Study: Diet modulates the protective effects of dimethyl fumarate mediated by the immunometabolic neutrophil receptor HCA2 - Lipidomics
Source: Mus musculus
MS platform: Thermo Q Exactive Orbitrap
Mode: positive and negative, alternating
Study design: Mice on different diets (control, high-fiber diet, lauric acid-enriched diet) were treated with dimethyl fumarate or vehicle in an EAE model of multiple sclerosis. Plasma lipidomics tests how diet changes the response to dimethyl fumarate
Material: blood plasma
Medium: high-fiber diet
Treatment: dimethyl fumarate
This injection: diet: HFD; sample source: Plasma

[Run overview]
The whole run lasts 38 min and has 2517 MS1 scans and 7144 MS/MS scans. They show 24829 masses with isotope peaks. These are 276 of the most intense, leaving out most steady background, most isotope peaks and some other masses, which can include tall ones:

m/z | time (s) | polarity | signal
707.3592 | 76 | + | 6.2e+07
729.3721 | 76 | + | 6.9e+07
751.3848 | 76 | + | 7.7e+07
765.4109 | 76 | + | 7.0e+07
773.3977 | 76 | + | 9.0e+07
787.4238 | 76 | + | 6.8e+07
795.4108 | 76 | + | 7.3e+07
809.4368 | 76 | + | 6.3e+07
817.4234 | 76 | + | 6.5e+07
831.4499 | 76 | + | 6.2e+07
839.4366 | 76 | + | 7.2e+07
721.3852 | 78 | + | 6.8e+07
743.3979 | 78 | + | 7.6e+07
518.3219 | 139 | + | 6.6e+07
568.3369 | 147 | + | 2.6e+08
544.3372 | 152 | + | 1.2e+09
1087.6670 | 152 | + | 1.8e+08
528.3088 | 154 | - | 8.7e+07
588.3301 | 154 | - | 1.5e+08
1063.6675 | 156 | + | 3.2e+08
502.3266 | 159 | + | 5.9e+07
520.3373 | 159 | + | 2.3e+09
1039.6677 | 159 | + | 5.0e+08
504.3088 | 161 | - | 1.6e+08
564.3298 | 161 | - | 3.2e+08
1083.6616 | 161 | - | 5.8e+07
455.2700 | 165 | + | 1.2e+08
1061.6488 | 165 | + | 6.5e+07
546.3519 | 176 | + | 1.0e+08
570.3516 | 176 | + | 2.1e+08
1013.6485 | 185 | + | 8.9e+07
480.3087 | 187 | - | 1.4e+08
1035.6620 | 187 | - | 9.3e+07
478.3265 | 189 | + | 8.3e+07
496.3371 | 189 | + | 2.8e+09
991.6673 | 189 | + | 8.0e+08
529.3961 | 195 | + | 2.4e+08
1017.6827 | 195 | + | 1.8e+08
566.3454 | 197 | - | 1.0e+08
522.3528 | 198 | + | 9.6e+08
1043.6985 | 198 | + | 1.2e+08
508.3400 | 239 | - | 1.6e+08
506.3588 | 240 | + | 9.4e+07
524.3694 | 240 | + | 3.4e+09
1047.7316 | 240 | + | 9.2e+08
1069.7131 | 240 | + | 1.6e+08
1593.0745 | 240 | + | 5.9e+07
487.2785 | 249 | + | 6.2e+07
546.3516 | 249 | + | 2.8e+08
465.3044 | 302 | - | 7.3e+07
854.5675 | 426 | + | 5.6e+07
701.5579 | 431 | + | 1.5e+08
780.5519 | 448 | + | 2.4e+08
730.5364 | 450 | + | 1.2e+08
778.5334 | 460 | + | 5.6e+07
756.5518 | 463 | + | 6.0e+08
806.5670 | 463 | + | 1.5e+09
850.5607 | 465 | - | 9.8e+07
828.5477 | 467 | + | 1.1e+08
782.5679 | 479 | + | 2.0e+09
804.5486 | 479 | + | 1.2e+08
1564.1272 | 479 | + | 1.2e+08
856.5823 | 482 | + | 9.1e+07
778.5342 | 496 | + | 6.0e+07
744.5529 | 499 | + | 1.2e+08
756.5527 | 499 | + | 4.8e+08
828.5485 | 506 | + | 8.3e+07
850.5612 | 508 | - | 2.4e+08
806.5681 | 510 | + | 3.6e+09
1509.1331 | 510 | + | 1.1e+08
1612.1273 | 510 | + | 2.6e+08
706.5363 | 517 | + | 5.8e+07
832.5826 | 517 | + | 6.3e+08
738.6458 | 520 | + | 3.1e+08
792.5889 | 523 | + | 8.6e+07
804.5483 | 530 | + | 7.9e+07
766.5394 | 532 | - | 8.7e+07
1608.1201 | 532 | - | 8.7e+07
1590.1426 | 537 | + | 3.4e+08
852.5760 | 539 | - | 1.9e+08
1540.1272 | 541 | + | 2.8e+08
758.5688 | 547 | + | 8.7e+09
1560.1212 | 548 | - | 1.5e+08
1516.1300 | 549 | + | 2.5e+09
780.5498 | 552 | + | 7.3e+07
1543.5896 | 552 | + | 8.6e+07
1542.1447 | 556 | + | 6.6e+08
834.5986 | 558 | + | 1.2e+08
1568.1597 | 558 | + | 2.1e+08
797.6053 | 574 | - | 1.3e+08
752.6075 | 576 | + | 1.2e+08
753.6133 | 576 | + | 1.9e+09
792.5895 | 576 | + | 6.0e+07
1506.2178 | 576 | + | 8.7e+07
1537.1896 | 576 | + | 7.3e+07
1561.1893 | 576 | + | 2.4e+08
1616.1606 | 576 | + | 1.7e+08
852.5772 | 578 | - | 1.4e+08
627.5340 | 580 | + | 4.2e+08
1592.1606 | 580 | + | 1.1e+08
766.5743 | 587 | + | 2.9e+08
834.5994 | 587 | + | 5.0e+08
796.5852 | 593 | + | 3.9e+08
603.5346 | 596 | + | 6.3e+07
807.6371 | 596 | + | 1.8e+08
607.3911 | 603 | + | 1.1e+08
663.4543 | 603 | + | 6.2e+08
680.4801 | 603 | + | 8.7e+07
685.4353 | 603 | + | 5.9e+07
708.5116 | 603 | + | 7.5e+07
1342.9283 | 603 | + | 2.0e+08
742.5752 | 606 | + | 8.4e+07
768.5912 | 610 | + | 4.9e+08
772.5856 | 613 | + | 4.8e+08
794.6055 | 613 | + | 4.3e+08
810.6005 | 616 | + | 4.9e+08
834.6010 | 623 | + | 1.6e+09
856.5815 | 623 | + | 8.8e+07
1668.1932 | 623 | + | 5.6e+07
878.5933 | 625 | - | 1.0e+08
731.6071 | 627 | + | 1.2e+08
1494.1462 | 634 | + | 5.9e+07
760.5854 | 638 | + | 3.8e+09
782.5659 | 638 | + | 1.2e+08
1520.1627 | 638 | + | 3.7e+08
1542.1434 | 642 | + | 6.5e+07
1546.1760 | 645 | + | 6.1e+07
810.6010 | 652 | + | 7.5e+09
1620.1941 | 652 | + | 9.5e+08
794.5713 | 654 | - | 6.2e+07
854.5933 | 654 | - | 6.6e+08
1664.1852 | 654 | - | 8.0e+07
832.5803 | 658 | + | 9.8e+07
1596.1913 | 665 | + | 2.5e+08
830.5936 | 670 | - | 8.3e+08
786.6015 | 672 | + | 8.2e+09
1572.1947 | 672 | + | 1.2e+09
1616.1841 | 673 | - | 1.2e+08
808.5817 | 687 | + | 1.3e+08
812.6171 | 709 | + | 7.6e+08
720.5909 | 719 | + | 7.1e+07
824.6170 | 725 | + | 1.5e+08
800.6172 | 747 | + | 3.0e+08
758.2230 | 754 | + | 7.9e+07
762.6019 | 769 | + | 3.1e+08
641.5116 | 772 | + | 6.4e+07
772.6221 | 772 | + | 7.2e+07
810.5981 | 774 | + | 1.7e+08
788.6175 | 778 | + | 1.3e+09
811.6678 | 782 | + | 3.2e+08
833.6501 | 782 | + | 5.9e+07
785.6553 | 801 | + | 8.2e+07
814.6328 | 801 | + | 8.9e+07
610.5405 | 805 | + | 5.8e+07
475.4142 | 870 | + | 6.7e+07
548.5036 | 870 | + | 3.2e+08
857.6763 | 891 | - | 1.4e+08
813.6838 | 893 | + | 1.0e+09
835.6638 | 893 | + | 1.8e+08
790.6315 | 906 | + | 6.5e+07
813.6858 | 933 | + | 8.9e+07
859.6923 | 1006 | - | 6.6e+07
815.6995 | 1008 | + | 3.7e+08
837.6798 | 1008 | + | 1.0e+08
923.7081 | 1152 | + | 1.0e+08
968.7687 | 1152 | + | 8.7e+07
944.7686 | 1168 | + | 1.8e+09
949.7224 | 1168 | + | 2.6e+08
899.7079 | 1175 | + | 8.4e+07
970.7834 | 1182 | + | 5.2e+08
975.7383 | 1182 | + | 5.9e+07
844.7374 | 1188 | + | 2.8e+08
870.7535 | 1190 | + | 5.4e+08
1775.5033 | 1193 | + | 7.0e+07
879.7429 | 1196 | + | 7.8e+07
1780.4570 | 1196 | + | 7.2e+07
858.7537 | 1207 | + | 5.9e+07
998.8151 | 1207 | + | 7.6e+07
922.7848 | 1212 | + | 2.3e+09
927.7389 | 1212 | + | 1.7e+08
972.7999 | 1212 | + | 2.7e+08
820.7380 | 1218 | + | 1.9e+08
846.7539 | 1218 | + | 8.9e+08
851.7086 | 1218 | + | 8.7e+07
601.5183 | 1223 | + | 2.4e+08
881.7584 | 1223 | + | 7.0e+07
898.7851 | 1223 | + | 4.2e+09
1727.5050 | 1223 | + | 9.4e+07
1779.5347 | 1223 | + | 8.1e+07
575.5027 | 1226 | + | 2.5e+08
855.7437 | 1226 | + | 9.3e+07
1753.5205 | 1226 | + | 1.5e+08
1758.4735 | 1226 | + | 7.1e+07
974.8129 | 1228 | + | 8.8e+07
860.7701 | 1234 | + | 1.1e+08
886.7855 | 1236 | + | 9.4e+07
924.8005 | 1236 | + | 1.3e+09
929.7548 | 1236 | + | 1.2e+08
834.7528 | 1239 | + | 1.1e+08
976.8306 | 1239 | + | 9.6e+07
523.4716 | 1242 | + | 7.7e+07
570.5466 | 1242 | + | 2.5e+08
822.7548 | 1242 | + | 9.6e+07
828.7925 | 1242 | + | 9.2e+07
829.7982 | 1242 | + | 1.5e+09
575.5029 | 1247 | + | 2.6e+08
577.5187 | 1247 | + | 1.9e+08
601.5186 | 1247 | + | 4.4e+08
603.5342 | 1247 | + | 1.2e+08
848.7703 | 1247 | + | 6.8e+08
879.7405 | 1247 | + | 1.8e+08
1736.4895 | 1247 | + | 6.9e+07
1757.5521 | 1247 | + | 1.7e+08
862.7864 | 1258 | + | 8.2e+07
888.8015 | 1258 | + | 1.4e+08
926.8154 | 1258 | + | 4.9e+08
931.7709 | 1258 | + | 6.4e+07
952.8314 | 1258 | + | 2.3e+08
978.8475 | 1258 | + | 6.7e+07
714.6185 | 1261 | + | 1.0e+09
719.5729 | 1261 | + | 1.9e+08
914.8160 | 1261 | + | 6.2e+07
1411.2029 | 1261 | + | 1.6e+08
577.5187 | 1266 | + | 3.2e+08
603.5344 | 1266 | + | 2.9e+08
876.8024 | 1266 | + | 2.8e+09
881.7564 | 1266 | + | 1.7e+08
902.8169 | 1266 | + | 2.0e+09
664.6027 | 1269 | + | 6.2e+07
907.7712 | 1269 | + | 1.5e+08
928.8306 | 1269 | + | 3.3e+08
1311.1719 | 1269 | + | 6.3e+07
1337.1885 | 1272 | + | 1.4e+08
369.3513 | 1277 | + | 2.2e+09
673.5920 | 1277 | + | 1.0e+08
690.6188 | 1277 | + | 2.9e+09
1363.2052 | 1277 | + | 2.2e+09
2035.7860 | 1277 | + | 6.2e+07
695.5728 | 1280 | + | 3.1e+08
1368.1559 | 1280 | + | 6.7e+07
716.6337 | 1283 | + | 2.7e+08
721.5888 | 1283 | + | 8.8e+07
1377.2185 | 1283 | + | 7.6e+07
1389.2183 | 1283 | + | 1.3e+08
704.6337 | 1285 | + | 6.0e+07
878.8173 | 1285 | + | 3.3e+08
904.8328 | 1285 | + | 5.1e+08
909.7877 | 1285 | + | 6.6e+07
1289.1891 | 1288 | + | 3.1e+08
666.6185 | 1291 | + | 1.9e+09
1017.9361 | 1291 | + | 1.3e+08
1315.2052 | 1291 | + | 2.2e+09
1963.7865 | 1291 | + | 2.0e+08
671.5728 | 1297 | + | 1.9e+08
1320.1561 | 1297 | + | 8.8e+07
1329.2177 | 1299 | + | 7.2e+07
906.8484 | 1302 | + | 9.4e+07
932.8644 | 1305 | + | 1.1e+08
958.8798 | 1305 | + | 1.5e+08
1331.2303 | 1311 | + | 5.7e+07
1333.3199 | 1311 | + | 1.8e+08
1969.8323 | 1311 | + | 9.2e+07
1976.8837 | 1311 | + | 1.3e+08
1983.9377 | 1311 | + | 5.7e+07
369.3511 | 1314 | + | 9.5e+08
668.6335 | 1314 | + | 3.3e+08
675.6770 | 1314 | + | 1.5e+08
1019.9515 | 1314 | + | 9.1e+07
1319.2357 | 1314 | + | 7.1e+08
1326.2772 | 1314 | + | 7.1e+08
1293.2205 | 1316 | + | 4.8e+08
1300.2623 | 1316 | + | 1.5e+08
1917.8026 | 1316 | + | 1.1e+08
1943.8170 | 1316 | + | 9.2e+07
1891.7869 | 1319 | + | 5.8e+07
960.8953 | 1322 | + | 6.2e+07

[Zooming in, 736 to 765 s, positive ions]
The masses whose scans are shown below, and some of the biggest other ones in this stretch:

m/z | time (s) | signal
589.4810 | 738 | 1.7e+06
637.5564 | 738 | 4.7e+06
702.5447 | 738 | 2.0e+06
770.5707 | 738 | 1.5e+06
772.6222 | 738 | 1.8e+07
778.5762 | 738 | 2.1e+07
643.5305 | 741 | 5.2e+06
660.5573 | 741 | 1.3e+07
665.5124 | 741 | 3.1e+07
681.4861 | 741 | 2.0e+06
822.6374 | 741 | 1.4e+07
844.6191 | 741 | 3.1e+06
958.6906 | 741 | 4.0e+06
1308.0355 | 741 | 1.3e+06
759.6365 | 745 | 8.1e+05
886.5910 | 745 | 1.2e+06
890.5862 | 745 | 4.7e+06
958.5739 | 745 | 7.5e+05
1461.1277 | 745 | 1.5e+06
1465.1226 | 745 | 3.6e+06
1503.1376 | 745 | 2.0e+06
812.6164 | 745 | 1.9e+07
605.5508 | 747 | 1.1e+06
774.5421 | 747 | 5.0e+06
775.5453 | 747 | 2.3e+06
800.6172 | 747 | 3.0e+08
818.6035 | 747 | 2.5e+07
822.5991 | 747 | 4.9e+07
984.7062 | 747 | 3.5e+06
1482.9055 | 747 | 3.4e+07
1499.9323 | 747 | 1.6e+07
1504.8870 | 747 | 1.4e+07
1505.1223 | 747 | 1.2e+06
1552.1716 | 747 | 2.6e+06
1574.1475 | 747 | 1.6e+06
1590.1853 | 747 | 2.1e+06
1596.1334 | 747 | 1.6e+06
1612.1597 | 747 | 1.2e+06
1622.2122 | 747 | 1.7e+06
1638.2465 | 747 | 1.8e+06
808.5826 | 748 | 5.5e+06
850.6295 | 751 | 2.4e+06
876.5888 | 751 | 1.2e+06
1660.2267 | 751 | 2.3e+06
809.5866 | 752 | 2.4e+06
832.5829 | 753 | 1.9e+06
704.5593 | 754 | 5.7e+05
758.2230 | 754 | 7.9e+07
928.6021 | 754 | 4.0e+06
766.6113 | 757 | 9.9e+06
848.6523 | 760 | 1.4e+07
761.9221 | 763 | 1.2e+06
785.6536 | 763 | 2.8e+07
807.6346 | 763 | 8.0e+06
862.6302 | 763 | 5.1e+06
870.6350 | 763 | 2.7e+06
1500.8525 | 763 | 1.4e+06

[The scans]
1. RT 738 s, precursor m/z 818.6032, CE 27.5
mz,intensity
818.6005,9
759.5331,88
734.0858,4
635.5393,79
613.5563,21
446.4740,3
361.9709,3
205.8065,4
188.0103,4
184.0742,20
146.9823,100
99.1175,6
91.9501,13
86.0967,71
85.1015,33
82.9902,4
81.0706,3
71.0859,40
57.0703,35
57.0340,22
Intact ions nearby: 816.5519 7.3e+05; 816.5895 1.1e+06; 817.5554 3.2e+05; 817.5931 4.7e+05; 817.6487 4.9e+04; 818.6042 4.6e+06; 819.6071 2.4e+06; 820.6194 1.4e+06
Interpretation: C46H86NNaO7P+; most likely C46H86NO7P as [M+Na]+. No structure assigned. Class: Glycerophospholipids.
Annotated peaks:
57.0340 C3H5O+
57.0703 C4H9+
71.0859 C5H11+
85.1015 C6H13+
86.0967 C5H12N+
99.1175 C7H15+
146.9823 C2H5NaO4P+
759.5331 C43H77NaO7P+
818.6005 C46H86NNaO7P+ (precursor)

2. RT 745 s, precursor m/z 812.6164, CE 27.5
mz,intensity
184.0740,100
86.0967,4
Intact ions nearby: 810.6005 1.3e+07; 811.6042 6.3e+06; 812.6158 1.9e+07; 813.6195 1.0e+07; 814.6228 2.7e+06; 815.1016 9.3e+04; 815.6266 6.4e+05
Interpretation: PC 38:3, C46H86NO8P, [M+H]+; phosphatidylcholine by its class-specific fragments.
Annotated peaks:
184.0740 C5H15NO4P+

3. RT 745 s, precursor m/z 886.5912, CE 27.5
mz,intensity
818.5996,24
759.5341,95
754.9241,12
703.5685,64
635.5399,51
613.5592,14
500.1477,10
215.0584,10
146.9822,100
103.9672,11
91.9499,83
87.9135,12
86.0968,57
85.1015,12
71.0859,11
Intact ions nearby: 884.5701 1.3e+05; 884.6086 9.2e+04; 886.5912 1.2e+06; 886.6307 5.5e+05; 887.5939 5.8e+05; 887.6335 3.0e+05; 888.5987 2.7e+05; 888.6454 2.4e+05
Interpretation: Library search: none. No confident formula. By mass alone: 86.0968 C5H12N+, 85.1015 C6H13+, 71.0859 C5H11+.

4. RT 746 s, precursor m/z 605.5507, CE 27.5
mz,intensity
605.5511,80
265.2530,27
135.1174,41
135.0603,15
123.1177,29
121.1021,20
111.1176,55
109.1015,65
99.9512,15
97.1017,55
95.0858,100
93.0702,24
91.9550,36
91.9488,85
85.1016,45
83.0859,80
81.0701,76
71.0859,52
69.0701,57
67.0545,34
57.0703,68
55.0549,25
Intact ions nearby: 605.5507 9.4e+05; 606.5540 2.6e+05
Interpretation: Ion formula probably C39H73O4+.
Annotated peaks:
55.0549 C4H7+
57.0703 C4H9+
67.0545 C5H7+
69.0701 C5H9+
71.0859 C5H11+
81.0701 C6H9+
83.0859 C6H11+
85.1016 C6H13+
93.0702 C7H9+
95.0858 C7H11+
97.1017 C7H13+
109.1015 C8H13+
111.1176 C8H15+
121.1021 C9H13+
123.1177 C9H15+
135.1174 C10H15+
265.2530 C18H33O+
605.5511 C39H73O4+ (precursor)

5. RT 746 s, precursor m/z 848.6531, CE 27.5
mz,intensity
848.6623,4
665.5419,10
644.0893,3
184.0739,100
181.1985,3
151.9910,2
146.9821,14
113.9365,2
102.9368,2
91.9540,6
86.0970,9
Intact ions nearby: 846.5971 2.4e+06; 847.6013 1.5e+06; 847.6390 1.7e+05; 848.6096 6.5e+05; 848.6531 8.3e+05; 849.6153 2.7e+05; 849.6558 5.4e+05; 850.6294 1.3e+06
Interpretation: C50H91NO7P+; most likely C50H90NO7P as [M+H]+. No structure assigned. A better scan would help confirm this.
Annotated peaks:
86.0970 C5H12N+
184.0739 C5H15NO4P+
848.6623 C50H91NO7P+ (precursor)

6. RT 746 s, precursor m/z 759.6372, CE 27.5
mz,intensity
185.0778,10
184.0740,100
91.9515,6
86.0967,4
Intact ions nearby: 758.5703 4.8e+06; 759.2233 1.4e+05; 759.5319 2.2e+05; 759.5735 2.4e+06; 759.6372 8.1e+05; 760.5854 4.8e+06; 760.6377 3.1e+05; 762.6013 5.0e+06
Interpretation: Lipid SM 38:1;O2 (C43H87N2O6P, [M+H]+); chains and positions are not fixed.
Annotated peaks:
184.0740 C5H15NO4P+

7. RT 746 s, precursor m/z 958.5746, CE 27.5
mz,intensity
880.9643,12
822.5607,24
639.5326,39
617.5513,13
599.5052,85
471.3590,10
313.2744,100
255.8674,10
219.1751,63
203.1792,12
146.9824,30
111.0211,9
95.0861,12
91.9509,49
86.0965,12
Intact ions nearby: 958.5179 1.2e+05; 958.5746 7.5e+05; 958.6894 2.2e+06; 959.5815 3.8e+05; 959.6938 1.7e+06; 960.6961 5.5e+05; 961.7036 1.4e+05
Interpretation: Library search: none. No confident formula. By mass alone: 95.0861 C7H11+, 86.0965 C5H12N+. The spectrum may be mixed.

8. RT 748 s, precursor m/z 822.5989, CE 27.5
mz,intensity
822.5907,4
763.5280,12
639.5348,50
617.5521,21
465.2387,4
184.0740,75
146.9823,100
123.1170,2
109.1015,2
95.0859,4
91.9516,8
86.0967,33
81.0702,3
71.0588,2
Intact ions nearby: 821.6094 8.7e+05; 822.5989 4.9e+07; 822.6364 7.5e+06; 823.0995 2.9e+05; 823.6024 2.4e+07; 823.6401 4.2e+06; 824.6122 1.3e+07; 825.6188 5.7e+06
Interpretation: Ion formula probably C45H86NNaO8P+.
Annotated peaks:
86.0967 C5H12N+
146.9823 C2H5NaO4P+
763.5280 C42H77NaO8P+

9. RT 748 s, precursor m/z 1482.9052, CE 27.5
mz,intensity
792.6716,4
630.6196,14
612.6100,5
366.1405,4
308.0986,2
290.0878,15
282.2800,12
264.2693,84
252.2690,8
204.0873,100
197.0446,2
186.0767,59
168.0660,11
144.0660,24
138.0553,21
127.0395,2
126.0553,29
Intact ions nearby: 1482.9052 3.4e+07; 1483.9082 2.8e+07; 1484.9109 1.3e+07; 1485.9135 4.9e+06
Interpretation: C73H132N3O27+; most likely C73H131N3O27 as [M+H]+. No structure assigned.
Annotated peaks:
126.0553 C6H8NO2+
138.0553 C7H8NO2+
144.0660 C6H10NO3+
168.0660 C8H10NO3+
186.0767 C8H12NO4+
204.0873 C8H14NO5+
252.2690 C17H34N+
264.2693 C18H34N+
282.2800 C18H36NO+
290.0878 C11H16NO8+
Ranked candidates for C73H131N3O27 [M+H]+:
0.10 CCCCCCCCC=CCCCCCCCCCCCCCC(=O)NC(COC1OC(CO)C(OC2OC(CO)C(OC3OC(CO)C(O)C(O)C3NC(C)=O)C(OC3(C(=O)O)CC(O)C(NC(=O)CO)C(C(O)C(O)CO)O3)C2O)C(O)C1O)C(O)C=CCCCCCCCCCCCCC
0.90 other

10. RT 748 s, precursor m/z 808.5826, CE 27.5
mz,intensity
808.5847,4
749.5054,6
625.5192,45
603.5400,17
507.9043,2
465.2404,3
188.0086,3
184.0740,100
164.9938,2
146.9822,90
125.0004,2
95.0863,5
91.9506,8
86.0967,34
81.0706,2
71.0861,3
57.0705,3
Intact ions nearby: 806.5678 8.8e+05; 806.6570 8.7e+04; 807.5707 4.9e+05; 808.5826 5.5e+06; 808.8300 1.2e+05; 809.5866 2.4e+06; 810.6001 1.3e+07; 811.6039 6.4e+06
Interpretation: Ion formula probably C44H84NNaO8P+. Class: Glycerophospholipids.
Annotated peaks:
86.0967 C5H12N+
95.0863 C7H11+
146.9822 C2H5NaO4P+
603.5400 C39H71O4+
749.5054 C41H75NaO8P+
808.5847 C44H84NNaO8P+ (precursor)

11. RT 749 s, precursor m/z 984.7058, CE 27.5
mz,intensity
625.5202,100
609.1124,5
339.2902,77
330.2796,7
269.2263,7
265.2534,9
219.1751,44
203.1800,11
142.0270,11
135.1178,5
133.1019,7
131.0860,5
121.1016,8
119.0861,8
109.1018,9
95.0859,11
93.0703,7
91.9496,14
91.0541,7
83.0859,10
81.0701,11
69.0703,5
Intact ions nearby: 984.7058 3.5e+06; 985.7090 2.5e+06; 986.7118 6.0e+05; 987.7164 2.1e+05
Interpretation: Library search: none. No confident formula. By mass alone: 135.1178 C10H15+, 133.1019 C10H13+, 131.0860 C10H11+, 121.1016 C9H13+, 119.0861 C9H11+, 109.1018 C8H13+, 95.0859 C7H11+, 93.0703 C7H9+, 83.0859 C6H11+, 81.0701 C6H9+, 69.0703 C5H9+.

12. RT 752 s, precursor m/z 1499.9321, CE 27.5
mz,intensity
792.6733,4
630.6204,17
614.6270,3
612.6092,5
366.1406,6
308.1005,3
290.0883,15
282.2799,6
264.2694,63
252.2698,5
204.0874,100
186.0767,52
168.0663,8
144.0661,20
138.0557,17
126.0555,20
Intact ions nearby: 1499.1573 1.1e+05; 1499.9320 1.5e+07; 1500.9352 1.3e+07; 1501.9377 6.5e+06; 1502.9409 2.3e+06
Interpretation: Comes out with scan 9, and together they fit one molecule, C73H131N3O27, as [M+H]+ there and [M+NH4]+ here. That would make the ion C73H135N4O27+.
Annotated peaks:
126.0555 C6H8NO2+
138.0557 C7H8NO2+
144.0661 C6H10NO3+
168.0663 C8H10NO3+
186.0767 C8H12NO4+
204.0874 C8H14NO5+
252.2698 C17H34N+
264.2694 C18H34N+
282.2799 C18H36NO+
290.0883 C11H16NO8+
366.1406 C14H24NO10+

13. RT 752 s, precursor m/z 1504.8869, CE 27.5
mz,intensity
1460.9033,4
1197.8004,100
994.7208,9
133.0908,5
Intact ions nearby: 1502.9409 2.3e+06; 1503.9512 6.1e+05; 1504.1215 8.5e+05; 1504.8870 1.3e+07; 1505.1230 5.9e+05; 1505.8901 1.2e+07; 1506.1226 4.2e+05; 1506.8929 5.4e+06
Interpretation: Appears at about the same time as scan 9, and the two masses fit one molecule, C73H131N3O27, as [M+H]+ there and [M+Na]+ here. So this ion is probably C73H131N3NaO27+.
Annotated peaks:
1460.9033 C72H131N3NaO25+

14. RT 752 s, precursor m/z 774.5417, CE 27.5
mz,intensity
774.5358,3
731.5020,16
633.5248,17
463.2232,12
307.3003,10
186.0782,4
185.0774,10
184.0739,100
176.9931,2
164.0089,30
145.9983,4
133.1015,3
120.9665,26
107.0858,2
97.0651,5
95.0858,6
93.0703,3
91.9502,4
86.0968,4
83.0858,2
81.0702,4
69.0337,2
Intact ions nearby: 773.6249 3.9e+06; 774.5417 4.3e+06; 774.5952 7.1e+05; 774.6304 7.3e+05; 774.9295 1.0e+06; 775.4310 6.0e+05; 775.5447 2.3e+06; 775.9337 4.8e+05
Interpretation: Precursor ion composition C45H77NO7P+; no structure assigned.
Annotated peaks:
81.0702 C6H9+
95.0858 C7H11+
97.0651 C6H9O+
184.0739 C5H15NO4P+
307.3003 C21H39O+
463.2232 C25H36O6P+
731.5020 C43H72O7P+

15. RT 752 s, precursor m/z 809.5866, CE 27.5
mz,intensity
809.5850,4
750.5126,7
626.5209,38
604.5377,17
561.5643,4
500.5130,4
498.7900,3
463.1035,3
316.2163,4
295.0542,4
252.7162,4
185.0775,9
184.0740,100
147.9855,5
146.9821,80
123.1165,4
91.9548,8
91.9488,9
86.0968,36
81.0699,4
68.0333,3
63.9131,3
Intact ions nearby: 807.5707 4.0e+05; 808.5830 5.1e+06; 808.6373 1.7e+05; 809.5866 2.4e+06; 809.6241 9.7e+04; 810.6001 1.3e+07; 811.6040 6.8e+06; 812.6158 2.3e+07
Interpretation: Ion formula probably C44H84NNaO8P+. Class: Glycerophospholipids. The selected precursor is its M+1 isotope peak.

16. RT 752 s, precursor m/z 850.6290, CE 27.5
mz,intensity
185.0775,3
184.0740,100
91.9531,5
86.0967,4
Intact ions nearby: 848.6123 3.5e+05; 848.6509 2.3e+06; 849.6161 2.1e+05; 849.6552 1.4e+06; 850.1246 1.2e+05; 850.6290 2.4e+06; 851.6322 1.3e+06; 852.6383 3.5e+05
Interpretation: Ion formula probably C49H89NO8P+.
Annotated peaks:
86.0967 C5H12N+
184.0740 C5H15NO4P+

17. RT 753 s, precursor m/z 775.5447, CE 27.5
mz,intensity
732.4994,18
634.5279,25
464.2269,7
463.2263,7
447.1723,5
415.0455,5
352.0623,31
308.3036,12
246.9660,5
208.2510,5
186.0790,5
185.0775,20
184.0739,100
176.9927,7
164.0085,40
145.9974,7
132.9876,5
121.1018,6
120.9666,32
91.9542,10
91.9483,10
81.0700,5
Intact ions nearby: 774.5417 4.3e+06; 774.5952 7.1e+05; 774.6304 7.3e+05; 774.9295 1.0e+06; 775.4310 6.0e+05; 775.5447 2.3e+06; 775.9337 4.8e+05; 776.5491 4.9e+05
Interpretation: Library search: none. No confident formula. Precursor loses C2H8NO4P to 634.5279. By mass alone: 121.1018 C9H13+, 81.0700 C6H9+.

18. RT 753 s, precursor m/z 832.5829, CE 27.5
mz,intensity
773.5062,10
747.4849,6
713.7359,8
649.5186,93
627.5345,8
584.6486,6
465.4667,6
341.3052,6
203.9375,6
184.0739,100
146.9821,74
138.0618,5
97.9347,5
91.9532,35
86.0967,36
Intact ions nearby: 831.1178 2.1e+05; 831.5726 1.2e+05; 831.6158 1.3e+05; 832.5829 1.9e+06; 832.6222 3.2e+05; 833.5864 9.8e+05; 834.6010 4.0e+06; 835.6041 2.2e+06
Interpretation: Composition C46H84NNaO8P+; not identified further. Class: Glycerophospholipids.
Annotated peaks:
86.0967 C5H12N+
146.9821 C2H5NaO4P+
341.3052 C21H41O3+
465.4667 C31H61O2+
773.5062 C43H75NaO8P+

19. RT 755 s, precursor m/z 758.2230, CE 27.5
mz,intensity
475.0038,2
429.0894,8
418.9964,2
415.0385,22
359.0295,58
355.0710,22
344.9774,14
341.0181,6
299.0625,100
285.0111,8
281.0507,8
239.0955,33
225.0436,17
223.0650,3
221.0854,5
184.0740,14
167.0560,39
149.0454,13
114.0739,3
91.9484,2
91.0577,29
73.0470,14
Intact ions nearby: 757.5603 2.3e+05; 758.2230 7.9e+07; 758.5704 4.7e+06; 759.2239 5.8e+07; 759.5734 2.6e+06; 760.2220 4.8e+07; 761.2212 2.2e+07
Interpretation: Likely siloxane background ion.

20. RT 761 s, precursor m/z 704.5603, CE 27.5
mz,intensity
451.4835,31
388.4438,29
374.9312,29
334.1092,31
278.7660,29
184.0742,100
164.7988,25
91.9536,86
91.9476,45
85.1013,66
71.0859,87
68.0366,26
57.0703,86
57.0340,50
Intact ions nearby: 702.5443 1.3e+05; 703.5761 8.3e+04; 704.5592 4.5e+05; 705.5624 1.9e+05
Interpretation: [M+H]+ of PC O-31:1, C39H78NO7P (rule-based lipid annotation).
Annotated peaks:
57.0340 C3H5O+
57.0703 C4H9+
71.0859 C5H11+
85.1013 C6H13+
184.0742 C5H15NO4P+

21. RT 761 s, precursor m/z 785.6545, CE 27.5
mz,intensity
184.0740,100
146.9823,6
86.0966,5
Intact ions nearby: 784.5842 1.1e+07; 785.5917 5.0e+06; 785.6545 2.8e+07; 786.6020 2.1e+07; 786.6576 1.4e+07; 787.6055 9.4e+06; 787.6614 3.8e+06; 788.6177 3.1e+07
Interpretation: Lipid SM 40:2;O2 (C45H89N2O6P, [M+H]+); chains and positions are not fixed.
Annotated peaks:
86.0966 C5H12N+
184.0740 C5H15NO4P+

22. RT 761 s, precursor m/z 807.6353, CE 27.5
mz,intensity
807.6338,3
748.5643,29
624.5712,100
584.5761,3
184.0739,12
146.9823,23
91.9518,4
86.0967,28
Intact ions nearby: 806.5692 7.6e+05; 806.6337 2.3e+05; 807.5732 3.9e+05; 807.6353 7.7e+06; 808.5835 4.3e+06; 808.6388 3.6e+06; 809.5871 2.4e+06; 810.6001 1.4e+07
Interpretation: Appears at about the same time as scan 21, and together they fit one molecule, C45H89N2O6P, as [M+H]+ there and [M+Na]+ here. Lipid SM 40:2;O2 (C45H89N2O6P, [M+Na]+); chains and positions are not fixed.
Annotated peaks:
86.0967 C5H12N+
146.9823 C2H5NaO4P+
748.5643 C42H80NNaO6P+
807.6338 C45H89N2NaO6P+ (precursor)

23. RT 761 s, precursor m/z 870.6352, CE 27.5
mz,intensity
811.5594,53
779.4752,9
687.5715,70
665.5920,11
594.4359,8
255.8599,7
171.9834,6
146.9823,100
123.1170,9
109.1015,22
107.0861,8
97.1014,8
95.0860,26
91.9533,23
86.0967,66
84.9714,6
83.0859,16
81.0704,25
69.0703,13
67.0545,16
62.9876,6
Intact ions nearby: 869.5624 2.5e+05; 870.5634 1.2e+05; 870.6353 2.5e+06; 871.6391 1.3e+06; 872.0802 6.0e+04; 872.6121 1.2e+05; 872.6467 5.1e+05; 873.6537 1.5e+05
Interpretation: This mass peaks at the same time as that of scan 5, and the two masses fit one molecule, C50H90NO7P, as [M+H]+ there and [M+Na]+ here. Tentatively the lipid PC O-42:6 (C50H90NO7P, [M+Na]+).
Annotated peaks:
67.0545 C5H7+
69.0703 C5H9+
81.0704 C6H9+
83.0859 C6H11+
86.0967 C5H12N+
95.0860 C7H11+
97.1014 C7H13+
107.0861 C8H11+
109.1015 C8H13+
123.1170 C9H15+
146.9823 C2H5NaO4P+
811.5594 C47H81NaO7P+

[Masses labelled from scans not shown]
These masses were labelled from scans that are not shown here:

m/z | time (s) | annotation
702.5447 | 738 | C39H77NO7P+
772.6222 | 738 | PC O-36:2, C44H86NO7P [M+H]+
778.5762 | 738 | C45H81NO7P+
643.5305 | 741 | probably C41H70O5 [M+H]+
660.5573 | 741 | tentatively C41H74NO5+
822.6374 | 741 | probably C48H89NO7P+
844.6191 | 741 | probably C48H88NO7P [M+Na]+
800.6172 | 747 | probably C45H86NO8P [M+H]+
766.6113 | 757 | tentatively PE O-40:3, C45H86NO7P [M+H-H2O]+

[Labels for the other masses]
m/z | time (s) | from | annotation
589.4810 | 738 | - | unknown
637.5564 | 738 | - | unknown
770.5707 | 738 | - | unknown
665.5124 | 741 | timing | probably [M+Na]+ of the molecule that gives 643.5305 (C41H70O5)
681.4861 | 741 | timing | probably [M+K]+ of the molecule that gives 643.5305 (C41H70O5)
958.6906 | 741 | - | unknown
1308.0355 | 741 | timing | probably [2M+Na]+ of the molecule that gives 643.5305 (C41H70O5)
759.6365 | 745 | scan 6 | SM 38:1;O2, C43H87N2O6P [M+H]+
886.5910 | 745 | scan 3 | unknown
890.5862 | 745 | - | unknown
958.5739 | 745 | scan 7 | unknown
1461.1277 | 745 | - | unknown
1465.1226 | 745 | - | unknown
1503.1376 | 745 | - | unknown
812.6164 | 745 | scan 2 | PC 38:3, C46H86NO8P [M+H]+
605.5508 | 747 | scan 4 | tentatively C39H73O4+
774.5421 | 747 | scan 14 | C45H77NO7P+
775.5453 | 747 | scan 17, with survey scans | probably an isotope peak of 774.5421
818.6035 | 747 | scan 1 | probably C46H86NO7P [M+Na]+
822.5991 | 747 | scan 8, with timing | probably [M+Na]+ of the molecule that gives 800.6172 (C45H86NO8P)
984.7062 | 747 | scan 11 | unknown
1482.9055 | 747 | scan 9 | probably C73H131N3O27 [M+H]+
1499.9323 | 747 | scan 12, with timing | probably [M+NH4]+ of the molecule that gives 1482.9055 (C73H131N3O27)
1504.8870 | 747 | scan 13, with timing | probably [M+Na]+ of the molecule that gives 1482.9055 (C73H131N3O27)
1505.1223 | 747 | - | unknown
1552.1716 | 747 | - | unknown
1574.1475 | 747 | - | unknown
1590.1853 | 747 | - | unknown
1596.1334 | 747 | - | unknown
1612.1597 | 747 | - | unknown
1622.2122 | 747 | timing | probably [2M+Na]+ of the molecule that gives 800.6172 (C45H86NO8P)
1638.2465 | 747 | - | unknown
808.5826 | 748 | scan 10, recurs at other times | tentatively C44H84NNaO8P+ (perhaps background, or a peak's tail)
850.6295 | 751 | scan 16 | tentatively C49H89NO8P+
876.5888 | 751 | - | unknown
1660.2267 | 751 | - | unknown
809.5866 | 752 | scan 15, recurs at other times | perhaps an isotope peak of C44H84NNaO8P+ (perhaps background, or a peak's tail)
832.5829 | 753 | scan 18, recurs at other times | C46H84NNaO8P+ (perhaps background, or a peak's tail)
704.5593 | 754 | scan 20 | PC O-31:1, C39H78NO7P [M+H]+
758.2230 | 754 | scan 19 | probably a siloxane background ion
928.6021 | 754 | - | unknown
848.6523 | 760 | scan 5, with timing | probably [M+H]+ of the molecule that gives 870.6350 (tentatively PC O-42:6)
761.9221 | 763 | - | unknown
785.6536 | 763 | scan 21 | SM 40:2;O2, C45H89N2O6P [M+H]+
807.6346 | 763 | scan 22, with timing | probably [M+Na]+ of the molecule that gives 785.6536 (SM 40:2;O2)
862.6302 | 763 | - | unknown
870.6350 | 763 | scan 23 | tentatively PC O-42:6, C50H90NO7P [M+Na]+
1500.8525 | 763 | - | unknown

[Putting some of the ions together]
- At 741 s, 4 masses probably come from one molecule, C41H70O5: 643.5305 [M+H]+, 665.5124 [M+Na]+, 681.4861 [M+K]+ and 1308.0355 [2M+Na]+.
- At 747 s, 3 masses probably come from one molecule, C73H131N3O27: 1482.9055 [M+H]+, 1504.8870 [M+Na]+ and 1499.9323 [M+NH4]+.
- At 747 s, 3 masses probably come from one molecule, C45H86NO8P: 800.6172 [M+H]+, 822.5991 [M+Na]+ and 1622.2122 [2M+Na]+.
- At 763 s, 2 masses probably come from one molecule, SM 40:2;O2 (C45H89N2O6P): 785.6536 [M+H]+ and 807.6346 [M+Na]+.
- At 763 s, 2 masses probably come from one molecule, tentatively PC O-42:6 (C50H90NO7P): 870.6350 [M+Na]+ and 848.6523 [M+H]+.